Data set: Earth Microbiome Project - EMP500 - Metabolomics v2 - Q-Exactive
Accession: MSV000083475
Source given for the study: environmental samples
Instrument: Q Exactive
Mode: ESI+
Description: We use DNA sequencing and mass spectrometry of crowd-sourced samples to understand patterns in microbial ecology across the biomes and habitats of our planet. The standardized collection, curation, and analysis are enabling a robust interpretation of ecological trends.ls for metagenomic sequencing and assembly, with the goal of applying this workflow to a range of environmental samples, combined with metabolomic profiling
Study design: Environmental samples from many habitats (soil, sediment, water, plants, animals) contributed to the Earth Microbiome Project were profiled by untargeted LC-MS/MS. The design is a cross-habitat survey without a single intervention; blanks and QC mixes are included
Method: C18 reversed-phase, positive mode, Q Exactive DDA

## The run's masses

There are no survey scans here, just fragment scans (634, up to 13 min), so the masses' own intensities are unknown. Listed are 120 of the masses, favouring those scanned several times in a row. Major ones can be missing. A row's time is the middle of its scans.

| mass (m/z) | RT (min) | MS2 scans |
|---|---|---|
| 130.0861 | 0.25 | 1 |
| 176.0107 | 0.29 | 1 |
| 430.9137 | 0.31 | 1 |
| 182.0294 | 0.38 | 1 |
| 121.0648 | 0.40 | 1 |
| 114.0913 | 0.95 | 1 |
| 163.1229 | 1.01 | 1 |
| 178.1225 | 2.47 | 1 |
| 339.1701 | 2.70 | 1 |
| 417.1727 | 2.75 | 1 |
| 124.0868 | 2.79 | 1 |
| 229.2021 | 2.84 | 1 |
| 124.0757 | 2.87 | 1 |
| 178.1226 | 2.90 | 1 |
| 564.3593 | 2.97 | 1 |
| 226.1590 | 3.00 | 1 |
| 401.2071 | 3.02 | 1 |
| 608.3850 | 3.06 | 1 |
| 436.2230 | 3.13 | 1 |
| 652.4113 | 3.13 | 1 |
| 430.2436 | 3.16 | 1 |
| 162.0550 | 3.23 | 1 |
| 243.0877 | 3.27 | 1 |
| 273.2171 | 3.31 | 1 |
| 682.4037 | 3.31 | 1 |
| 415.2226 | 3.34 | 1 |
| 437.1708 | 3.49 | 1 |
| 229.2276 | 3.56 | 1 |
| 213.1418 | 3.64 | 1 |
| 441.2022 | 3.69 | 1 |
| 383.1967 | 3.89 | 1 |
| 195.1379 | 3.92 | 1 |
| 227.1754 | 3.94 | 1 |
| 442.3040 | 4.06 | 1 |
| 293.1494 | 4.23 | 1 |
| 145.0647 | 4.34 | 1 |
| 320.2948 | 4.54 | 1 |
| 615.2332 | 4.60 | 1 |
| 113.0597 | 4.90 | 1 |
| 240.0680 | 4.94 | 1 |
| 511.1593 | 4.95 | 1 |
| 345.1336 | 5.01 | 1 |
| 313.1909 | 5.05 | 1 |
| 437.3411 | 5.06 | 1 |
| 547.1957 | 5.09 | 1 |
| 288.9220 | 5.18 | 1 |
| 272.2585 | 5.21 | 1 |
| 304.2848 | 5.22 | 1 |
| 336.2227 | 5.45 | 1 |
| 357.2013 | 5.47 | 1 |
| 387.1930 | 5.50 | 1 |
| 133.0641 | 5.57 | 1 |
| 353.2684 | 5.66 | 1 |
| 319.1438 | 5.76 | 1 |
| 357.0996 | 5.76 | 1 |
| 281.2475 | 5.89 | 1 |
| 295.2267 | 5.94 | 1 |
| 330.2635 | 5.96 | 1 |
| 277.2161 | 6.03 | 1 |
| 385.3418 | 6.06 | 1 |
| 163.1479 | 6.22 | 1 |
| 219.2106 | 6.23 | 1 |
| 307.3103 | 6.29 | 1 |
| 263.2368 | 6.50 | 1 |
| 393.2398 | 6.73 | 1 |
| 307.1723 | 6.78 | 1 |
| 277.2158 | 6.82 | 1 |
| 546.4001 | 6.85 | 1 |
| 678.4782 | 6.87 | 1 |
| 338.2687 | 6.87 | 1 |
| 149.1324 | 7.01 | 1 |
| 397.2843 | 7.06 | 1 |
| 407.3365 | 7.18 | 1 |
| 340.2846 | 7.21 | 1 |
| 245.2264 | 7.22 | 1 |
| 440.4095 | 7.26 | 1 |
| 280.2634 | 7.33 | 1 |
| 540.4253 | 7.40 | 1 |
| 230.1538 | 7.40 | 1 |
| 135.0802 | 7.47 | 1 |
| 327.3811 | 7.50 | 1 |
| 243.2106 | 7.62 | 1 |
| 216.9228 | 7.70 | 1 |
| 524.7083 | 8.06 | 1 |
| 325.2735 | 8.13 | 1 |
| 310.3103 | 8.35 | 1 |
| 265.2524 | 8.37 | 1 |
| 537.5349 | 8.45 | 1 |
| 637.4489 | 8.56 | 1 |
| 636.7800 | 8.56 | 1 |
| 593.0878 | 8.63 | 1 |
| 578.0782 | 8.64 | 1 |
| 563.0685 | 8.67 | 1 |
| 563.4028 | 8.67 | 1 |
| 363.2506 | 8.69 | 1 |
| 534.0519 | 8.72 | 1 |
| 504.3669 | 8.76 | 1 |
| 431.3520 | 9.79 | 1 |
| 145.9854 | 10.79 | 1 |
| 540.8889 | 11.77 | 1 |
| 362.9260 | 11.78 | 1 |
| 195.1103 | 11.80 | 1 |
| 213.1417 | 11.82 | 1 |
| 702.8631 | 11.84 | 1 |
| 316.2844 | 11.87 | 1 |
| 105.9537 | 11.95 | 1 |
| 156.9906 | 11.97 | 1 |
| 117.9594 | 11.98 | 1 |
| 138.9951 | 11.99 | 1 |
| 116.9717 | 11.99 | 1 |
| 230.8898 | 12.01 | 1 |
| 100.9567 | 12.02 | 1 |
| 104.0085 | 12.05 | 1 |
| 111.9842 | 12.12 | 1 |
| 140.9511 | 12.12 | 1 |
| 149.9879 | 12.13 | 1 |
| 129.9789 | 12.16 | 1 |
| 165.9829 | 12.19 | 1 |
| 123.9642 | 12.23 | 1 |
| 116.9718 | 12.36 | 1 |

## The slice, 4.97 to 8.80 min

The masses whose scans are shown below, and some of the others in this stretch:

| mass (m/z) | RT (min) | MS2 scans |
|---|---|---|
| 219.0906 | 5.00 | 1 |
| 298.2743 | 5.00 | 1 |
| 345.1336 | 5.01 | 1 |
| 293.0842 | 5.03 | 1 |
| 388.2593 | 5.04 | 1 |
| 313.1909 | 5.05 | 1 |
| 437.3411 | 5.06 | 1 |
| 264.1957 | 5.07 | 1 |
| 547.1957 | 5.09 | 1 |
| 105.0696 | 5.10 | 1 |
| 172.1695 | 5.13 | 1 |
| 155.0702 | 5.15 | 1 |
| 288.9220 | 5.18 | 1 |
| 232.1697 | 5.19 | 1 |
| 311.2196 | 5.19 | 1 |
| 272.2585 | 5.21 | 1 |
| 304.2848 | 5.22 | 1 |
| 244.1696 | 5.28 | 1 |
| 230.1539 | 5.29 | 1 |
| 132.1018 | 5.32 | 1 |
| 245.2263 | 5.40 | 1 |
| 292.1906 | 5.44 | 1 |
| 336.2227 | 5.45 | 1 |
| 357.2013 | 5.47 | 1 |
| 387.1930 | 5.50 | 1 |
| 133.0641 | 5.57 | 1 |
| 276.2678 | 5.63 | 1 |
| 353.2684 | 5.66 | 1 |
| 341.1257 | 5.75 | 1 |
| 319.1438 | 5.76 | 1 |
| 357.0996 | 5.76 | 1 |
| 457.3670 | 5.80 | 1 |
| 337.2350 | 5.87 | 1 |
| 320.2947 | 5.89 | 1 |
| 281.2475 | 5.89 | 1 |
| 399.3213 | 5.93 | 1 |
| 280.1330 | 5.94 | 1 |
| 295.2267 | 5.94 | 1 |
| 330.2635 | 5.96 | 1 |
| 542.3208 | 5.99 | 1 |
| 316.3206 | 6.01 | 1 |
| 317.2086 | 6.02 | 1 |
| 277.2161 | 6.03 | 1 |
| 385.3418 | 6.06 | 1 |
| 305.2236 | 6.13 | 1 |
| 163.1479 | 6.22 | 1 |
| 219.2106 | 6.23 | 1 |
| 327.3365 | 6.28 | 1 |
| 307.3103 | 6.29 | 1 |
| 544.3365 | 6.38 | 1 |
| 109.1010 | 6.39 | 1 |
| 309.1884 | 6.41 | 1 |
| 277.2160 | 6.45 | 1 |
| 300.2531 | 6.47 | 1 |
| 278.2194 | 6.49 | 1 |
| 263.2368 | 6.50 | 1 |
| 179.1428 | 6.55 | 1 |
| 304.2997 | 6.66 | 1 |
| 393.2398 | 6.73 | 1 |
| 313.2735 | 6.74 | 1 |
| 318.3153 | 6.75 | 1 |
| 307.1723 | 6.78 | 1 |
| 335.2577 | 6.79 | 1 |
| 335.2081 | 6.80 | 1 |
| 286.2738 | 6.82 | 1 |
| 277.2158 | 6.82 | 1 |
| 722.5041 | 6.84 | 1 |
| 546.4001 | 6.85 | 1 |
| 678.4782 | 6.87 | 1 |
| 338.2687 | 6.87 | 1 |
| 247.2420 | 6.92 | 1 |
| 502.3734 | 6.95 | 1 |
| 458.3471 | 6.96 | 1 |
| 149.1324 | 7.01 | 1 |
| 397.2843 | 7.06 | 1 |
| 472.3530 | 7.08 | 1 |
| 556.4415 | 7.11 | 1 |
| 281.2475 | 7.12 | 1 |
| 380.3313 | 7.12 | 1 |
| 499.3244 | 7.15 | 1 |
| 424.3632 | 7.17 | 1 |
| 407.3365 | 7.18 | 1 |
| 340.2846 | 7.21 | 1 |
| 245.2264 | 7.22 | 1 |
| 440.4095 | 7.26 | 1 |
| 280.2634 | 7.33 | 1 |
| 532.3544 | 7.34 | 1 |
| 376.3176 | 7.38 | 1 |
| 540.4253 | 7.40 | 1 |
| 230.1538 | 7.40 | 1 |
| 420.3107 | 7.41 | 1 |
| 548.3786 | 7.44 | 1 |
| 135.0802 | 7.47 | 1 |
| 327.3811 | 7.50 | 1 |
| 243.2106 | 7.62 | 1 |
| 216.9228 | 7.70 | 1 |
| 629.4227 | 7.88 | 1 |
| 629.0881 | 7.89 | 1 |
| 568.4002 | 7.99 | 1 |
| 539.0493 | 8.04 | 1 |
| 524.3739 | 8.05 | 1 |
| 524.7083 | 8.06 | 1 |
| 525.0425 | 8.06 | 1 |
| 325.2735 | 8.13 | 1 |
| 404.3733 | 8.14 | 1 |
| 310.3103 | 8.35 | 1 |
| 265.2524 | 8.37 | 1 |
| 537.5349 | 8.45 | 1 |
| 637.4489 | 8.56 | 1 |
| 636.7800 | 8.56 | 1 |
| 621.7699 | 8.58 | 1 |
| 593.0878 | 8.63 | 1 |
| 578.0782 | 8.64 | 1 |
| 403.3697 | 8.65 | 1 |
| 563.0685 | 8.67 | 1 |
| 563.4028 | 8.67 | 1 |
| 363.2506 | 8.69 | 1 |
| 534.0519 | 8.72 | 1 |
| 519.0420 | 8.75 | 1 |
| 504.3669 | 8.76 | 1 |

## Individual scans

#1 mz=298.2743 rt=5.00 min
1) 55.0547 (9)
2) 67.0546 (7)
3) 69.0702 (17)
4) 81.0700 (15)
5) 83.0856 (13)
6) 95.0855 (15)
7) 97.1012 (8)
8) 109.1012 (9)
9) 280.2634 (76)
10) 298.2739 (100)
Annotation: The ion is C18H36NO2+.
Peak assignments:
  55.0547 C4H7+
  67.0546 C5H7+
  69.0702 C5H9+
  81.0700 C6H9+
  83.0856 C6H11+
  95.0855 C7H11+
  97.1012 C7H13+
  109.1012 C8H13+
  280.2634 C18H34NO+ (H2O lost)
  298.2739 C18H36NO2+ (precursor)

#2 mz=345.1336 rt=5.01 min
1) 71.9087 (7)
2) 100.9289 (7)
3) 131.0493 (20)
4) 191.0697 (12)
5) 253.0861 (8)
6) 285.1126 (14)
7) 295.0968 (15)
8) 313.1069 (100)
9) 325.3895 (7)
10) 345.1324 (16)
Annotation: The ion is C19H21O6+.
Peak assignments:
  131.0493 C9H7O+
  191.0697 C11H11O3+
  253.0861 C16H13O3+ (C3H8O3 lost)
  285.1126 C17H17O4+ (C2H4O2 lost)
  295.0968 C18H15O4+
  313.1069 C18H17O5+ (CH4O lost)
  345.1324 C19H21O6+ (precursor)

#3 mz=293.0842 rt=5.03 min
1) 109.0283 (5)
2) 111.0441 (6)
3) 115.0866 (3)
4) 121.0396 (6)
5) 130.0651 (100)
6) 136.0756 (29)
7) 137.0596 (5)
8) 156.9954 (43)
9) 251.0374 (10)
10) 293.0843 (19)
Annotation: The ion is C15H17O4S+. This scan alone may not settle the call.

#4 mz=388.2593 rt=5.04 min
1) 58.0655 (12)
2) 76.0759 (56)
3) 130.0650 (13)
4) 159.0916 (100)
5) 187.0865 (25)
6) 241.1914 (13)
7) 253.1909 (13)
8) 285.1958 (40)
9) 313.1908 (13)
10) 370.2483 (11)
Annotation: Likely formula C22H33N3O3 ([M+H]+, ion C22H34N3O3+). Class: Carboxylic acids and derivatives.
Peak assignments:
  58.0655 C3H8N+
  76.0759 C3H10NO+
  130.0650 C9H8N+
  159.0916 C10H11N2+
  187.0865 C11H11N2O+
  241.1914 C13H25N2O2+
  253.1909 C14H25N2O2+
  285.1958 C18H25N2O+
  313.1908 C19H25N2O2+ (C3H9NO lost)
  370.2483 C22H32N3O2+ (H2O lost)

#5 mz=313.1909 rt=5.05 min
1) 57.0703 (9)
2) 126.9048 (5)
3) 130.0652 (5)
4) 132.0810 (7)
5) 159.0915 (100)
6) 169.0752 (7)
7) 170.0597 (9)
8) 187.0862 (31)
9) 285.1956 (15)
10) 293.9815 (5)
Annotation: The ion is C19H25N2O2+. Class: Carboxylic acids and derivatives.
Peak assignments:
  57.0703 C4H9+
  130.0652 C9H8N+
  132.0810 C9H10N+
  159.0915 C10H11N2+
  169.0752 C11H9N2+
  170.0597 C11H8NO+
  187.0862 C11H11N2O+
  285.1956 C18H25N2O+ (CO lost)

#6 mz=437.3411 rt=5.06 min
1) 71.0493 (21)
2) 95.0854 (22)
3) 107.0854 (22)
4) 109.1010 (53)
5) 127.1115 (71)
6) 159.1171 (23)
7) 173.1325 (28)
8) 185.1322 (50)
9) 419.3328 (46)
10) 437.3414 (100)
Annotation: The ion is C30H45O2+.
Peak assignments:
  71.0493 C4H7O+
  95.0854 C7H11+
  107.0854 C8H11+
  109.1010 C8H13+
  127.1115 C8H15O+
  159.1171 C12H15+
  173.1325 C13H17+
  185.1322 C14H17+
  437.3414 C30H45O2+ (precursor)

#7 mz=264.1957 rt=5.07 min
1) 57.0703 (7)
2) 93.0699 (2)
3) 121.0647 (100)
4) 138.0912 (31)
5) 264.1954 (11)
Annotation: Level 2: C16H25NO2 | [M+H]+ | CCCCCCCC(=O)NCCc1ccc(O)cc1.
Peak assignments:
  57.0703 C4H9+
  93.0699 C7H9+
  121.0647 C8H9O+
  138.0912 C8H12NO+
  264.1954 C16H26NO2+ (precursor)

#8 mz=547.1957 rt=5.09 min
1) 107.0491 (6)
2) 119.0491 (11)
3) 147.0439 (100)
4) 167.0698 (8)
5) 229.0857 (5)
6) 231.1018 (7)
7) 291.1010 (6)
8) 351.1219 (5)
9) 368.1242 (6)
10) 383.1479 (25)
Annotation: Likely formula C31H30O9 ([M+H]+, ion C31H31O9+).
Peak assignments:
  107.0491 C7H7O+
  119.0491 C8H7O+
  147.0439 C9H7O2+
  167.0698 C9H11O3+
  229.0857 C14H13O3+
  231.1018 C14H15O3+
  291.1010 C19H15O3+
  351.1219 C21H19O5+
  383.1479 C22H23O6+

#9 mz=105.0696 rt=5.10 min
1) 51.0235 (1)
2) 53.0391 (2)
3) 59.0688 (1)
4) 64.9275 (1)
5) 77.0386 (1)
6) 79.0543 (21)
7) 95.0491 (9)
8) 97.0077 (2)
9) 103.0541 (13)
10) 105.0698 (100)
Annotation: The ion is C8H9+.

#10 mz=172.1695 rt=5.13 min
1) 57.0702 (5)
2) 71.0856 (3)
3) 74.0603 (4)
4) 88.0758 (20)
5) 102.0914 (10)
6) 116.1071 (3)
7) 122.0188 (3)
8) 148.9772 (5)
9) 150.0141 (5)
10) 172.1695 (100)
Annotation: [M+H]+ of C10H21NO, probably Decanamide, CCCCCCCCCC(N)=O. Class: Fatty Acyls.
Candidates for C10H21NO [M+H]+, with the chance of each:
  Decanamide, CCCCCCCCCC(N)=O: 70%
  something else: 30%
Peak assignments:
  57.0702 C4H9+
  71.0856 C5H11+
  74.0603 C3H8NO+ (C7H14 lost)
  88.0758 C4H10NO+ (C6H12 lost)
  102.0914 C5H12NO+ (C5H10 lost)
  116.1071 C6H14NO+ (C4H8 lost)
  172.1695 C10H22NO+ (precursor)

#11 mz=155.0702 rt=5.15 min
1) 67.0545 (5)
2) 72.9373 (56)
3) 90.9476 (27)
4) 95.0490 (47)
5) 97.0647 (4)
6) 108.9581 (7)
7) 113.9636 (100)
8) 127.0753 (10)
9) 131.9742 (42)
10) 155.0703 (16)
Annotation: The ion is C8H11O3+. Much of the strong signal is not assigned to this ion.

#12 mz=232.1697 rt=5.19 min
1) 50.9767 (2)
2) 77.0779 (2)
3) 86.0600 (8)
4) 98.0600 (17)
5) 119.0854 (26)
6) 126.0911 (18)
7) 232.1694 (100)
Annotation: Likely formula C15H21NO ([M+H]+, ion C15H22NO+). Class: Benzene and substituted derivatives.
Peak assignments:
  86.0600 C4H8NO+
  98.0600 C5H8NO+
  119.0854 C9H11+
  126.0911 C7H12NO+
  232.1694 C15H22NO+ (precursor)

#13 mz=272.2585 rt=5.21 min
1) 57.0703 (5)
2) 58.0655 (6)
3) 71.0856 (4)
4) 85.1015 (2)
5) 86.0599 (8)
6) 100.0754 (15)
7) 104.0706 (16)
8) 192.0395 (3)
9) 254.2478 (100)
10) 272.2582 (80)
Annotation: Likely formula C16H33NO2 ([M+H]+, ion C16H34NO2+).
Candidates for C16H33NO2 [M+H]+, with the chance of each:
  CCCCCCCCCCCCN1CCOC(O)C1 (in silico): 11%
  something else: 89%
Peak assignments:
  57.0703 C4H9+
  58.0655 C3H8N+
  86.0599 C4H8NO+
  100.0754 C5H10NO+
  104.0706 C4H10NO2+
  254.2478 C16H32NO+ (H2O lost)
  272.2582 C16H34NO2+ (precursor)

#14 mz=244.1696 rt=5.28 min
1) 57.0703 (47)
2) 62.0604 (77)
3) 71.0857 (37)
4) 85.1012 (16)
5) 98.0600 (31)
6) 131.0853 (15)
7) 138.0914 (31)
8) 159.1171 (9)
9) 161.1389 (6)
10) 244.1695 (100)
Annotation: Best ion formula, uncertain: C16H22NO+.
Peak assignments:
  57.0703 C4H9+
  62.0604 C2H8NO+
  71.0857 C5H11+
  85.1012 C6H13+
  98.0600 C5H8NO+
  131.0853 C10H11+
  138.0914 C8H12NO+
  159.1171 C12H15+ (C4H7NO lost)
  244.1695 C16H22NO+ (precursor)

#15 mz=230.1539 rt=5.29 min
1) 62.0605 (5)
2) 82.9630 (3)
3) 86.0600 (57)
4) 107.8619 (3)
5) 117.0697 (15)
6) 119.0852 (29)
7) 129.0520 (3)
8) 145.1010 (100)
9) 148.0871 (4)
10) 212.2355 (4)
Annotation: The ion is C15H20NO+.
Peak assignments:
  62.0605 C2H8NO+
  86.0600 C4H8NO+
  117.0697 C9H9+
  119.0852 C9H11+
  145.1010 C11H13+ (C4H7NO lost)

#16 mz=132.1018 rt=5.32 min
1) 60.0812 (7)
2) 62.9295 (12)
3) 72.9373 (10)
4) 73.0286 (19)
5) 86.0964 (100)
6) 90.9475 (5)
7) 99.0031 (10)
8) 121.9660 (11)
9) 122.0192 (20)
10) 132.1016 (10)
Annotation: Likely formula C6H13NO2 ([M+H]+, ion C6H14NO2+). Class: Carboxylic acids and derivatives.
Candidates for C6H13NO2 [M+H]+, with the chance of each:
  Leucine, CC(C)CC(N)C(=O)O: 10%
  something else: 90%
Peak assignments:
  60.0812 C3H10N+ (C3H4O2 lost)
  73.0286 C3H5O2+ (C3H9N lost)
  86.0964 C5H12N+ (CH2O2 lost)
  132.1016 C6H14NO2+ (precursor)

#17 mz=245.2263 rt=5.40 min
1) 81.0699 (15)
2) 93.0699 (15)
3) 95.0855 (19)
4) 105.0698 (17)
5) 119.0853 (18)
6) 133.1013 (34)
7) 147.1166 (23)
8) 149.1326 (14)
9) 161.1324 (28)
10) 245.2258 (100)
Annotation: The ion is C18H29+.
Peak assignments:
  81.0699 C6H9+
  93.0699 C7H9+
  95.0855 C7H11+
  105.0698 C8H9+
  119.0853 C9H11+
  133.1013 C10H13+
  147.1166 C11H15+ (C7H14 lost)
  149.1326 C11H17+ (C7H12 lost)
  161.1324 C12H17+ (C6H12 lost)
  245.2258 C18H29+ (precursor)

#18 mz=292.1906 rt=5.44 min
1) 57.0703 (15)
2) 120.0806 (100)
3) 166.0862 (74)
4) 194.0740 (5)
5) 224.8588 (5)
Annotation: [M+H]+ of C17H25NO3, probably Phe-C8:0, CCCCCCCC(=O)NC(Cc1ccccc1)C(=O)O.
Candidates for C17H25NO3 [M+H]+, with the chance of each:
  Phe-C8:0, CCCCCCCC(=O)NC(Cc1ccccc1)C(=O)O: 72%
  something else: 28%
Peak assignments:
  57.0703 C4H9+
  120.0806 C8H10N+ phenylalanine immonium
  166.0862 C9H12NO2+

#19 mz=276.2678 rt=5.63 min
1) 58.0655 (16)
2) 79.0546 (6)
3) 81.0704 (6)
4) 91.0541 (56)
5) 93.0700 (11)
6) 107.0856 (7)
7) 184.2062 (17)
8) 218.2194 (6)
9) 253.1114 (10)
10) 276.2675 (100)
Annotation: Likely Benzyl-dimethyl-decylammonium, CCCCCCCCCC[N+](C)(C)Cc1ccccc1 or a close isomer (C19H34N, [M]+). Class: Benzene and substituted derivatives.
Peak assignments:
  58.0655 C3H8N+
  79.0546 C6H7+
  81.0704 C6H9+
  91.0541 C7H7+
  93.0700 C7H9+
  107.0856 C8H11+
  184.2062 C12H26N+ (C7H8 lost)
  276.2675 C19H34N+ (precursor)

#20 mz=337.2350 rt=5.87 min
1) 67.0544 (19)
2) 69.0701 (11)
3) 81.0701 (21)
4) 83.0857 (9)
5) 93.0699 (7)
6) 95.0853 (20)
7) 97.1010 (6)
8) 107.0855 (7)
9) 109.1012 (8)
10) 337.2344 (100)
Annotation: Best ion formula, uncertain: C18H34NaO4+.
Peak assignments:
  67.0544 C5H7+
  69.0701 C5H9+
  81.0701 C6H9+
  83.0857 C6H11+
  93.0699 C7H9+
  95.0853 C7H11+
  97.1010 C7H13+
  107.0855 C8H11+
  109.1012 C8H13+
  337.2344 C18H34NaO4+ (precursor)

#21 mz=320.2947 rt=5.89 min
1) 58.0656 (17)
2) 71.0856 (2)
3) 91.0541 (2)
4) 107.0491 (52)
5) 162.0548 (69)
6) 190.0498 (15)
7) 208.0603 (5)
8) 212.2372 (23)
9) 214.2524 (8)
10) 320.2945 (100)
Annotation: The ion is C21H38NO+.
Candidates for C21H38NO [M]+, with the chance of each:
  dodecyl-[(3-hydroxyphenyl)methyl]-dimethylazanium, CCCCCCCCCCCC[N+](C)(C)Cc1cccc(O)c1: 21%
  dodecyl-[(2-hydroxyphenyl)methyl]-dimethylazanium, CCCCCCCCCCCC[N+](C)(C)Cc1ccccc1O: 21%
  something else: 58%
Peak assignments:
  58.0656 C3H8N+
  107.0491 C7H7O+
  212.2372 C14H30N+
  214.2524 C14H32N+
  320.2945 C21H38NO+ (precursor)

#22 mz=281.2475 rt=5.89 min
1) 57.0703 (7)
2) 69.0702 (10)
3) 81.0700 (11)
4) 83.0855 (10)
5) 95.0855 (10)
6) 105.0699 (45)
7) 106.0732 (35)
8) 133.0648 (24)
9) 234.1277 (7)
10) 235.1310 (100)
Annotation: The ion is C18H33O2+. Much of the strong signal is not assigned to this ion.

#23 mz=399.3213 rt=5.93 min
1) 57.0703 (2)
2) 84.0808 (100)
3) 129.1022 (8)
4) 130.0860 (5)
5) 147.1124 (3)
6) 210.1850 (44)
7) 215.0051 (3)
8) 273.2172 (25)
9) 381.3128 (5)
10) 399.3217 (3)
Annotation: [M+H]+ of C22H42N2O4; best candidate, uncertain: 2,6-bis(octanoylamino)hexanoic acid, CCCCCCCC(=O)NCCCCC(NC(=O)CCCCCCC)C(=O)O. Class: Carboxylic acids and derivatives.
Candidates for C22H42N2O4 [M+H]+, with the chance of each:
  2,6-bis(octanoylamino)hexanoic acid, CCCCCCCC(=O)NCCCCC(NC(=O)CCCCCCC)C(=O)O: 70%
  something else: 30%
Peak assignments:
  84.0808 C5H10N+
  129.1022 C6H13N2O+
  130.0860 C6H12NO2+
  210.1850 C13H24NO+
  273.2172 C14H29N2O3+
  399.3217 C22H43N2O4+ (precursor)

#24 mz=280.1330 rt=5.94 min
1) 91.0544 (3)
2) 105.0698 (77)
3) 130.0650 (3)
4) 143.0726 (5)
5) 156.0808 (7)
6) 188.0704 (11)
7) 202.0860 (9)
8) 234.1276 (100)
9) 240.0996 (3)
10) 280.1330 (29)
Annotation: Likely formula C18H17NO2 ([M+H]+, ion C18H18NO2+).
Peak assignments:
  105.0698 C8H9+
  156.0808 C11H10N+
  188.0704 C11H10NO2+ (C7H8 lost)
  202.0860 C12H12NO2+ (C6H6 lost)
  234.1276 C17H16N+ (CH2O2 lost)
  280.1330 C18H18NO2+ (precursor)

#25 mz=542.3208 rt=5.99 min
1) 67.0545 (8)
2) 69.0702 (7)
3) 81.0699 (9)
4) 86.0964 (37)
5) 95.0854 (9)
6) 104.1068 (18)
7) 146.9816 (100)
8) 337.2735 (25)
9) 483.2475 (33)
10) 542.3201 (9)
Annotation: Likely formula C26H50NO7P ([M+Na]+, ion C26H50NNaO7P+). Class: Glycerophospholipids.
Peak assignments:
  67.0545 C5H7+
  69.0702 C5H9+
  81.0699 C6H9+
  86.0964 C5H12N+
  95.0854 C7H11+
  104.1068 C5H14NO+
  146.9816 C2H5NaO4P+
  337.2735 C21H37O3+
  483.2475 C23H41NaO7P+ (C3H9N lost)
  542.3201 C26H50NNaO7P+ (precursor)

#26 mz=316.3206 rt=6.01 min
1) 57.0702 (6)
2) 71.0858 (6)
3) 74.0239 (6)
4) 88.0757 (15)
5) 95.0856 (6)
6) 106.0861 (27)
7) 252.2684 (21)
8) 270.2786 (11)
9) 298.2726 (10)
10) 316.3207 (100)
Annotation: Best ion formula, uncertain: C19H42NO2+. This scan alone may not settle the call.
Peak assignments:
  57.0702 C4H9+
  71.0858 C5H11+
  88.0757 C4H10NO+
  95.0856 C7H11+
  106.0861 C4H12NO2+
  252.2684 C17H34N+
  270.2786 C17H36NO+ (C2H6O lost)
  316.3207 C19H42NO2+ (precursor)

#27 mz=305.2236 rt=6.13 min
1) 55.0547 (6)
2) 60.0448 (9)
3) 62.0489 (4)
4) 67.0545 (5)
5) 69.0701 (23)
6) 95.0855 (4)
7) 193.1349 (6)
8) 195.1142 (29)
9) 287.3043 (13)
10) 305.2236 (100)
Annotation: By mass alone: 95.0855 C7H11+, 69.0701 C5H9+, 67.0545 C5H7+, 60.0448 C2H6NO+, 55.0547 C4H7+. No formula scored well. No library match.

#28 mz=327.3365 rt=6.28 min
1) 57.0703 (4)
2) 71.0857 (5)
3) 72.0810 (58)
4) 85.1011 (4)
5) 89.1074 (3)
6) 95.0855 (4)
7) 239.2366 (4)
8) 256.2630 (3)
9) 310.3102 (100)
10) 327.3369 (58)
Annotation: Neutral formula C20H42N2O ([M+H]+); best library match palmitoylputrescine, SMILES CCCCCCCCCCCCCCCC(=O)NCCCCN. Chain, branch and double-bond positions are not determined. (Lipids and lipid-like molecules / Fatty Acyls).
Peak assignments:
  71.0857 C5H11+
  72.0810 C4H10N+
  85.1011 C6H13+
  89.1074 C4H13N2+
  95.0855 C7H11+
  239.2366 C16H31O+ (C4H12N2 lost)
  256.2630 C16H34NO+ (C4H9N lost)
  310.3102 C20H40NO+ (NH3 lost)
  327.3369 C20H43N2O+ (precursor)

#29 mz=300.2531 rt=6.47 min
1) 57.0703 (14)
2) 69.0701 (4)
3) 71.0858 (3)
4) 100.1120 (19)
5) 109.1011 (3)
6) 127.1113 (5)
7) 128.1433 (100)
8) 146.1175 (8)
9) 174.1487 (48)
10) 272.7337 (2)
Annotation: Likely formula C17H33NO3 ([M+H]+, ion C17H34NO3+). Class: Carboxylic acids and derivatives.
Candidates for C17H33NO3 [M+H]+, with the chance of each:
  CCCCCCCC(=O)NC(CCCCCCC)C(=O)O (in silico): 23%
  something else: 77%
Peak assignments:
  57.0703 C4H9+
  100.1120 C6H14N+
  127.1113 C8H15O+
  128.1433 C8H18N+
  146.1175 C7H16NO2+
  174.1487 C9H20NO2+

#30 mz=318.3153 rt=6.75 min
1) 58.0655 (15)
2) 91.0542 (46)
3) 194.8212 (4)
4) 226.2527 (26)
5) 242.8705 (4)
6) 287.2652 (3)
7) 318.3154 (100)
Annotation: The ion is C22H40N+.
Peak assignments:
  58.0655 C3H8N+
  91.0542 C7H7+
  226.2527 C15H32N+ (C7H8 lost)
  318.3154 C22H40N+ (precursor)

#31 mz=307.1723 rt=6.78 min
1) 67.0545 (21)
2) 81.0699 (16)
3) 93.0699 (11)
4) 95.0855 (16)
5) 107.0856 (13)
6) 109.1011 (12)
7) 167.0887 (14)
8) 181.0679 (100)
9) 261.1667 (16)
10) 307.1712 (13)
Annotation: The ion is C18H27O2S+. Class: Organooxygen compounds.
Peak assignments:
  67.0545 C5H7+
  81.0699 C6H9+
  93.0699 C7H9+
  95.0855 C7H11+
  107.0856 C8H11+
  109.1011 C8H13+
  167.0887 C10H15S+
  181.0679 C10H13OS+
  261.1667 C17H25S+ (CH2O2 lost)
  307.1712 C18H27O2S+ (precursor)

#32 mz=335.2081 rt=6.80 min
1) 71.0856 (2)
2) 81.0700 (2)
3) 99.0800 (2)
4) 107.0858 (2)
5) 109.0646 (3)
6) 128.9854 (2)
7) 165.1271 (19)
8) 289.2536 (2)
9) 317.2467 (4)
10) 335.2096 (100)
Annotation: By mass alone: 165.1271 C11H17O+, 109.0646 C7H9O+, 107.0858 C8H11+, 99.0800 C6H11O+, 81.0700 C6H9+, 71.0856 C5H11+. Candidate ion formulas, none certain: C17H27N4O3+ 0.11. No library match.

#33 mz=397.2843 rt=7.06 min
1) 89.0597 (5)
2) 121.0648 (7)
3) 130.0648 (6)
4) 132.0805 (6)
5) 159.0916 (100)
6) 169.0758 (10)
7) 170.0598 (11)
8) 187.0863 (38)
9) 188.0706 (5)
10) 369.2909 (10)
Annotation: Likely Trp-C14:0, CCCCCCCCCCCCCC(=O)NC(Cc1c[nH]c2ccccc12)C(=O)O or a close isomer (C25H38N2O3, [M+H-H2O]+). Class: Carboxylic acids and derivatives.
Candidates for C25H38N2O3 [M+H-H2O]+, with the chance of each:
  Trp-C14:0, CCCCCCCCCCCCCC(=O)NC(Cc1c[nH]c2ccccc12)C(=O)O: 28%
  something else: 72%
Peak assignments:
  121.0648 C8H9O+
  130.0648 C9H8N+
  132.0805 C9H10N+
  159.0916 C10H11N2+
  169.0758 C11H9N2+
  170.0598 C11H8NO+
  187.0863 C11H11N2O+
  188.0706 C11H10NO2+
  369.2909 C24H37N2O+ (CO lost)

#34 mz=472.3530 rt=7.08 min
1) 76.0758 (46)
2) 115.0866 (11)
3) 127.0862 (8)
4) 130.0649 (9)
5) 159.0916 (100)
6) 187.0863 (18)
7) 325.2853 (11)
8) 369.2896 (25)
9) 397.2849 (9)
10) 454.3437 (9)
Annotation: Likely formula C28H45N3O3 ([M+H]+, ion C28H46N3O3+). Class: Carboxylic acids and derivatives.
Peak assignments:
  76.0758 C3H10NO+
  115.0866 C5H11N2O+
  127.0862 C6H11N2O+
  130.0649 C9H8N+
  159.0916 C10H11N2+
  187.0863 C11H11N2O+
  325.2853 C19H37N2O2+
  369.2896 C24H37N2O+
  397.2849 C25H37N2O2+ (C3H9NO lost)
  454.3437 C28H44N3O2+ (H2O lost)

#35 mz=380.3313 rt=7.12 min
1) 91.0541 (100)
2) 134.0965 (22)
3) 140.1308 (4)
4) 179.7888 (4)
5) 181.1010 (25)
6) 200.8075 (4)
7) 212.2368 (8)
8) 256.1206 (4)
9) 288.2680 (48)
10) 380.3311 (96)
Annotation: The ion is C27H42N+. Class: Benzene and substituted derivatives.
Peak assignments:
  91.0541 C7H7+
  134.0965 C9H12N+
  181.1010 C14H13+
  212.2368 C14H30N+
  288.2680 C20H34N+ (C7H8 lost)
  380.3311 C27H42N+ (precursor)

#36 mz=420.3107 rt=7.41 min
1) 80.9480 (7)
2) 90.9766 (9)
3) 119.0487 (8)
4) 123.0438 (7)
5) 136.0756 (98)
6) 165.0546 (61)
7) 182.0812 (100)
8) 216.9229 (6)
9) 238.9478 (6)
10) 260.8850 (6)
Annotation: [M+H]+ of Tyr-C16:0 (C25H41NO4); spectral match. CCCCCCCCCCCCCCCC(=O)NC(Cc1ccc(O)cc1)C(=O)O Branching and double-bond position are not determined by this spectrum.
Peak assignments:
  119.0487 C8H7O+
  123.0438 C7H7O2+
  136.0756 C8H10NO+
  165.0546 C9H9O3+
  182.0812 C9H12NO3+

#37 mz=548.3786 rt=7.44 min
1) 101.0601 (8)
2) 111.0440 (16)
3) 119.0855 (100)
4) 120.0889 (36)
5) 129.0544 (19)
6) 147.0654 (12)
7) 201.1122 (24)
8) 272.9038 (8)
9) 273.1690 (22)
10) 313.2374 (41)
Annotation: Best ion formula, uncertain: C28H54NO9+. Another ion of the same compound would help confirm this.
Peak assignments:
  101.0601 C5H9O2+
  111.0440 C6H7O2+
  119.0855 C9H11+
  129.0544 C6H9O3+
  147.0654 C6H11O4+
  201.1122 C10H17O4+
  273.1690 C14H25O5+
  313.2374 C18H33O4+

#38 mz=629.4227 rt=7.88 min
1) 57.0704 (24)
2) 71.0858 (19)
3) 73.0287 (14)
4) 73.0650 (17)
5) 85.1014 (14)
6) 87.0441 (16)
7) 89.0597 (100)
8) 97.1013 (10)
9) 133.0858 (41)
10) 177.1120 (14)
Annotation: By mass alone: 133.0858 C6H13O3+, 97.1013 C7H13+, 89.0597 C4H9O2+, 87.0441 C4H7O2+, 85.1014 C6H13+, 73.0650 C4H9O+, 73.0287 C3H5O2+, 71.0858 C5H11+. Commonly read as 133.0858 (polyethylene glycol unit), 89.0597 (polyethylene glycol unit), though other structures fit. No formula scored well. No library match.

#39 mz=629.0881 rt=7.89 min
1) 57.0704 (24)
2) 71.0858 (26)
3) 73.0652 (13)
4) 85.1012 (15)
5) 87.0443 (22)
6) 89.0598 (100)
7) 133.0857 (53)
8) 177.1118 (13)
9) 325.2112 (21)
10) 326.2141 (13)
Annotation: By mass alone: 133.0857 C6H13O3+, 89.0598 C4H9O2+, 87.0443 C4H7O2+, 85.1012 C6H13+, 73.0652 C4H9O+, 71.0858 C5H11+. Commonly read as 133.0857 (polyethylene glycol unit), 89.0598 (polyethylene glycol unit), though other structures fit. No formula scored well. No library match.

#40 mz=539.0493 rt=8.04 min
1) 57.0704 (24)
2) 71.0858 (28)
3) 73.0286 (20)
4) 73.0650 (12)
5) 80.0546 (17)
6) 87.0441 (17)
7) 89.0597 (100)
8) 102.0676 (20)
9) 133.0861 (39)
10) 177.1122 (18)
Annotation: By mass alone: 133.0861 C6H13O3+, 89.0597 C4H9O2+, 87.0441 C4H7O2+, 73.0650 C4H9O+, 73.0286 C3H5O2+, 71.0858 C5H11+. Commonly read as 133.0861 (polyethylene glycol unit), 89.0597 (polyethylene glycol unit), though other structures fit. Candidate ion formulas, none certain: C16H20NaO19+ 0.15. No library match.

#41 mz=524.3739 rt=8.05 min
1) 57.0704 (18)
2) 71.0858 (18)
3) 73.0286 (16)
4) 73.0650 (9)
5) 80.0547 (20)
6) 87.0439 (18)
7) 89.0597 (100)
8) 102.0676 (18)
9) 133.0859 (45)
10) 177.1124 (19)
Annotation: By mass alone: 133.0859 C6H13O3+, 89.0597 C4H9O2+, 87.0439 C4H7O2+, 73.0650 C4H9O+, 73.0286 C3H5O2+, 71.0858 C5H11+. Commonly read as 133.0859 (polyethylene glycol unit), 89.0597 (polyethylene glycol unit), though other structures fit. No formula scored well. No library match.

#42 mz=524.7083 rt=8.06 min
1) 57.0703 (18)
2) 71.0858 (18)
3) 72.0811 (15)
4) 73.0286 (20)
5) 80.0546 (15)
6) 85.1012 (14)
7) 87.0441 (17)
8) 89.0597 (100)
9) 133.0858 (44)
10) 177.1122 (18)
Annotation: By mass alone: 133.0858 C6H13O3+, 89.0597 C4H9O2+, 87.0441 C4H7O2+, 85.1012 C6H13+, 73.0286 C3H5O2+, 72.0811 C4H10N+, 71.0858 C5H11+, 57.0703 C4H9+. Commonly read as 133.0858 (polyethylene glycol unit), 89.0597 (polyethylene glycol unit), though other structures fit. No formula scored well. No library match.

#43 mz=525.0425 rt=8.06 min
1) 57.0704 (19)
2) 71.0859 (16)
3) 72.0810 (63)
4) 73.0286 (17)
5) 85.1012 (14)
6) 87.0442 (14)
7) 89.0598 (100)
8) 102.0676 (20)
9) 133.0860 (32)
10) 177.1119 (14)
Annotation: By mass alone: 133.0860 C6H13O3+, 89.0598 C4H9O2+, 87.0442 C4H7O2+, 85.1012 C6H13+, 73.0286 C3H5O2+, 72.0810 C4H10N+, 71.0859 C5H11+. Commonly read as 133.0860 (polyethylene glycol unit), 89.0598 (polyethylene glycol unit), though other structures fit. No formula scored well. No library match.

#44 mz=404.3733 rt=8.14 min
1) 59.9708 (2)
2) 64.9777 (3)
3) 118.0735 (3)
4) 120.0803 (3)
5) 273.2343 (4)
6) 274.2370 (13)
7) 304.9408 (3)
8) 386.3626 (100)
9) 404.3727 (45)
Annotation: Best ion formula, uncertain: C23H50NO4+.
Peak assignments:
  274.2370 C15H32NO3+
  386.3626 C23H48NO3+ (H2O lost)
  404.3727 C23H50NO4+ (precursor)

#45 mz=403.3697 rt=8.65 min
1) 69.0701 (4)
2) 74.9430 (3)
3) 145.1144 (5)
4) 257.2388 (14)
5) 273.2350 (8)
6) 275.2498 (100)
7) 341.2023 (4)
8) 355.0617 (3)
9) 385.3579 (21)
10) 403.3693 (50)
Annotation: The ion is C24H52O2P+. Class: Fatty Acyls.

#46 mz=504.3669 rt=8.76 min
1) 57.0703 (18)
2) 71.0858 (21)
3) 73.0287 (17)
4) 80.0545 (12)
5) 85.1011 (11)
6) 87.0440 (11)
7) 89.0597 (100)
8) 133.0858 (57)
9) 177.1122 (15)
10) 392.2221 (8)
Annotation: By mass alone: 133.0858 C6H13O3+, 89.0597 C4H9O2+, 87.0440 C4H7O2+, 85.1011 C6H13+, 73.0287 C3H5O2+, 71.0858 C5H11+, 57.0703 C4H9+. Commonly read as 133.0858 (polyethylene glycol unit), 89.0597 (polyethylene glycol unit), though other structures fit. No formula scored well. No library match.

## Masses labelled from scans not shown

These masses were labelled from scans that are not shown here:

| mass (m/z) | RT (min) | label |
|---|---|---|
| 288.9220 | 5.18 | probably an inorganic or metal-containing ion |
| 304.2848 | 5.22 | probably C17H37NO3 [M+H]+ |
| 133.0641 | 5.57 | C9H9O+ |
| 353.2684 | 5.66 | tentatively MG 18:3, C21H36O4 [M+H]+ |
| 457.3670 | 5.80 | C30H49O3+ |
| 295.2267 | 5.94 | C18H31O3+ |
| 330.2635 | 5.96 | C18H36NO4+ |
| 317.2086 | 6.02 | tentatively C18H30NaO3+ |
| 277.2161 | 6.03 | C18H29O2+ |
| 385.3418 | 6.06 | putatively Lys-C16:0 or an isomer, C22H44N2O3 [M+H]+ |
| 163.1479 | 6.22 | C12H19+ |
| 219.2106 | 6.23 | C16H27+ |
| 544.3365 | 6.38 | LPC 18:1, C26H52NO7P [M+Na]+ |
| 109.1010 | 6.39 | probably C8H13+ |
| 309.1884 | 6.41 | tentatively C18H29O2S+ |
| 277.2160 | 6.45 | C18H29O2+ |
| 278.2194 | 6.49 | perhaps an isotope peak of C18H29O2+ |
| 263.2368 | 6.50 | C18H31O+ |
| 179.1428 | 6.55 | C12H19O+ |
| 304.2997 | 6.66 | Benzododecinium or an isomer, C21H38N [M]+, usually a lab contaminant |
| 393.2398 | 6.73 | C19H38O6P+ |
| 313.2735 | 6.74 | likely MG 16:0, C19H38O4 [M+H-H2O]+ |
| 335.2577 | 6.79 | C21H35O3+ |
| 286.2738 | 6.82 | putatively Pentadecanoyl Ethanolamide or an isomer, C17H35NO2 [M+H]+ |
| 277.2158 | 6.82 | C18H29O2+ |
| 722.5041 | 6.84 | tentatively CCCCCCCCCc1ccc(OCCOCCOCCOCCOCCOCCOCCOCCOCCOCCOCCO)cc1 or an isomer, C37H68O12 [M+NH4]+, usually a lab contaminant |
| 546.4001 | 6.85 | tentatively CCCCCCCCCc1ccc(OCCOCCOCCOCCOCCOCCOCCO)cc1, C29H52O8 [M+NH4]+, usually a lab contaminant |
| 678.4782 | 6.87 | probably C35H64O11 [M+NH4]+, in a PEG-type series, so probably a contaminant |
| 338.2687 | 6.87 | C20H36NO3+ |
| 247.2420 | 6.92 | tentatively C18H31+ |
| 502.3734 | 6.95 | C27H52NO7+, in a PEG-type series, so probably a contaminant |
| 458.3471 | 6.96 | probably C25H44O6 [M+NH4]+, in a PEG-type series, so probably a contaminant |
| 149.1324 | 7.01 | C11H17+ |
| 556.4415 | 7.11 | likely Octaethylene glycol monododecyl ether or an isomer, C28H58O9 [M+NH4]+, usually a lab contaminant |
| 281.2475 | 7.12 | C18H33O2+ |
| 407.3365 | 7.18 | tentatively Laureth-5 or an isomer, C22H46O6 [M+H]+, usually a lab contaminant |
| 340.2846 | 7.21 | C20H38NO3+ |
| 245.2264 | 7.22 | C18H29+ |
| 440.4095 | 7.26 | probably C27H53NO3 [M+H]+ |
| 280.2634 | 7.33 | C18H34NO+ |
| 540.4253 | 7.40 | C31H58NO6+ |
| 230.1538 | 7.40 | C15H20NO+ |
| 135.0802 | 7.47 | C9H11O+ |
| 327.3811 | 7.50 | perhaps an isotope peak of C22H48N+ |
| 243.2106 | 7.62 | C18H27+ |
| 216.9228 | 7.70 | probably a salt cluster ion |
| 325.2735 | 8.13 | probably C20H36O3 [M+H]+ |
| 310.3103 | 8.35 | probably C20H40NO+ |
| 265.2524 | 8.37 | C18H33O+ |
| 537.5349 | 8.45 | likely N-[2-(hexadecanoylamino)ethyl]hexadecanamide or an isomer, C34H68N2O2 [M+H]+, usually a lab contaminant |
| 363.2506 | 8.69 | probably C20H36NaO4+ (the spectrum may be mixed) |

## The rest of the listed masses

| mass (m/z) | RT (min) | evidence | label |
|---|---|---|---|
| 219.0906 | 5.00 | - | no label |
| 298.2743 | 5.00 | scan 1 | C18H36NO2+ |
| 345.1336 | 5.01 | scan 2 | C19H21O6+ |
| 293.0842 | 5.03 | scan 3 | probably C15H17O4S+ |
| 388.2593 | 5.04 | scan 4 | probably C22H33N3O3 [M+H]+ |
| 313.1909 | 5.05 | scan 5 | C19H25N2O2+ |
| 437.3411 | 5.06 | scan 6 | C30H45O2+ |
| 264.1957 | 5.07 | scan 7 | putatively CCCCCCCC(=O)NCCc1ccc(O)cc1, C16H25NO2 [M+H]+ |
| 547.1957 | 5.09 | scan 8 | probably C31H30O9 [M+H]+ |
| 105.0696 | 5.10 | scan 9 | probably C8H9+ |
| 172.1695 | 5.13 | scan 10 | likely Decanamide, C10H21NO [M+H]+ |
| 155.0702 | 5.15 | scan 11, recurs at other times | probably C8H11O3+ (the spectrum may be mixed) (perhaps background, or a peak's tail) |
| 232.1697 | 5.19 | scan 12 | probably C15H21NO [M+H]+ |
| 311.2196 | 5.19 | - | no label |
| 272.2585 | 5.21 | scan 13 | probably C16H33NO2 [M+H]+ |
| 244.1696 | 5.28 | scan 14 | tentatively C16H22NO+ |
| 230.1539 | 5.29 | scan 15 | C15H20NO+ |
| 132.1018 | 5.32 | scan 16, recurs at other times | probably C6H13NO2 [M+H]+ (perhaps background, or a peak's tail) |
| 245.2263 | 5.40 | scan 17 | C18H29+ |
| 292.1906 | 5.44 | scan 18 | likely Phe-C8:0, C17H25NO3 [M+H]+ |
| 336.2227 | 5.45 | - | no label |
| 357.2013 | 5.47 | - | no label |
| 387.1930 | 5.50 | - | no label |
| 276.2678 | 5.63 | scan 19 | likely Benzyl-dimethyl-decylammonium or an isomer, C19H34N [M]+, usually a lab contaminant |
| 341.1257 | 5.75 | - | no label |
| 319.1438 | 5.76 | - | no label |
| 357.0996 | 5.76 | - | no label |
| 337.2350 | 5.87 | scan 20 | tentatively C18H34NaO4+ |
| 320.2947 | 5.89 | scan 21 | C21H38NO+ |
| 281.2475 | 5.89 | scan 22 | probably C18H33O2+ (the spectrum may be mixed) |
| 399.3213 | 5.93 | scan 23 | tentatively 2,6-bis(octanoylamino)hexanoic acid, C22H42N2O4 [M+H]+ |
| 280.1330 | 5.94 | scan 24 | probably C18H17NO2 [M+H]+ |
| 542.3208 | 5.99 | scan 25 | probably C26H50NO7P [M+Na]+ |
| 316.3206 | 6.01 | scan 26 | tentatively C19H42NO2+ |
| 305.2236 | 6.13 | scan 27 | no label |
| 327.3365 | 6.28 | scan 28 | putatively palmitoylputrescine or an isomer, C20H42N2O [M+H]+ |
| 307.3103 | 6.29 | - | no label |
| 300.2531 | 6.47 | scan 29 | probably C17H33NO3 [M+H]+ |
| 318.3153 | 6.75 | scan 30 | C22H40N+ |
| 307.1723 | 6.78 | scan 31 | C18H27O2S+ |
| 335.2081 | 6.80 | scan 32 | no label |
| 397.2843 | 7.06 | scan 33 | likely Trp-C14:0 or an isomer, C25H38N2O3 [M+H-H2O]+ |
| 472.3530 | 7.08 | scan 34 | probably C28H45N3O3 [M+H]+ |
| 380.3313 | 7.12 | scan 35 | C27H42N+ |
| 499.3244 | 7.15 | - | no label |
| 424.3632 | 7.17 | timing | probably [M+NH4]+ of the molecule that gives 407.3365 (tentatively Laureth-5 or an isomer), usually a lab contaminant |
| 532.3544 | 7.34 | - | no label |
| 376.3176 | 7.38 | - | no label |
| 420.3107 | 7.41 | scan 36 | putatively Tyr-C16:0 or an isomer, C25H41NO4 [M+H]+ |
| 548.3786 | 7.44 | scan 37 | tentatively C28H54NO9+ |
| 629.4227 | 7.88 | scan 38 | no label |
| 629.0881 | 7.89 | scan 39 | no label |
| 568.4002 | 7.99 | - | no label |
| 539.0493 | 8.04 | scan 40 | no label |
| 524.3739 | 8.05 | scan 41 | no label |
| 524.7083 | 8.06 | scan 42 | no label |
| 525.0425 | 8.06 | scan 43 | no label |
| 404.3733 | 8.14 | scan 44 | tentatively C23H50NO4+ |
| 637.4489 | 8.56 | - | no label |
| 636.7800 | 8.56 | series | probably an ethoxylated polymer, one of a series 44.026 Da apart in neutral mass |
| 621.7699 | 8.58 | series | probably an ethoxylated polymer, one of a series 44.026 Da apart in neutral mass |
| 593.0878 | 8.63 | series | probably an ethoxylated polymer, one of a series 44.026 Da apart in neutral mass |
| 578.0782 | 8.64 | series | probably an ethoxylated polymer, one of a series 44.026 Da apart in neutral mass |
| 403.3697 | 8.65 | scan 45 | C24H52O2P+ |
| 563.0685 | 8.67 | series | probably an ethoxylated polymer, one of a series 44.026 Da apart in neutral mass |
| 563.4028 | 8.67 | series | probably an ethoxylated polymer, one of a series 44.026 Da apart in neutral mass |
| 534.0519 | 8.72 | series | probably an ethoxylated polymer, one of a series 44.026 Da apart in neutral mass |
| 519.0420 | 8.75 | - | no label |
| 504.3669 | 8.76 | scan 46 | no label |

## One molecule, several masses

- At 7.18 min, 2 masses probably come from one molecule, tentatively Laureth-5 or an isomer (C22H46O6), usually a lab contaminant: 407.3365 [M+H]+ and 424.3632 [M+NH4]+.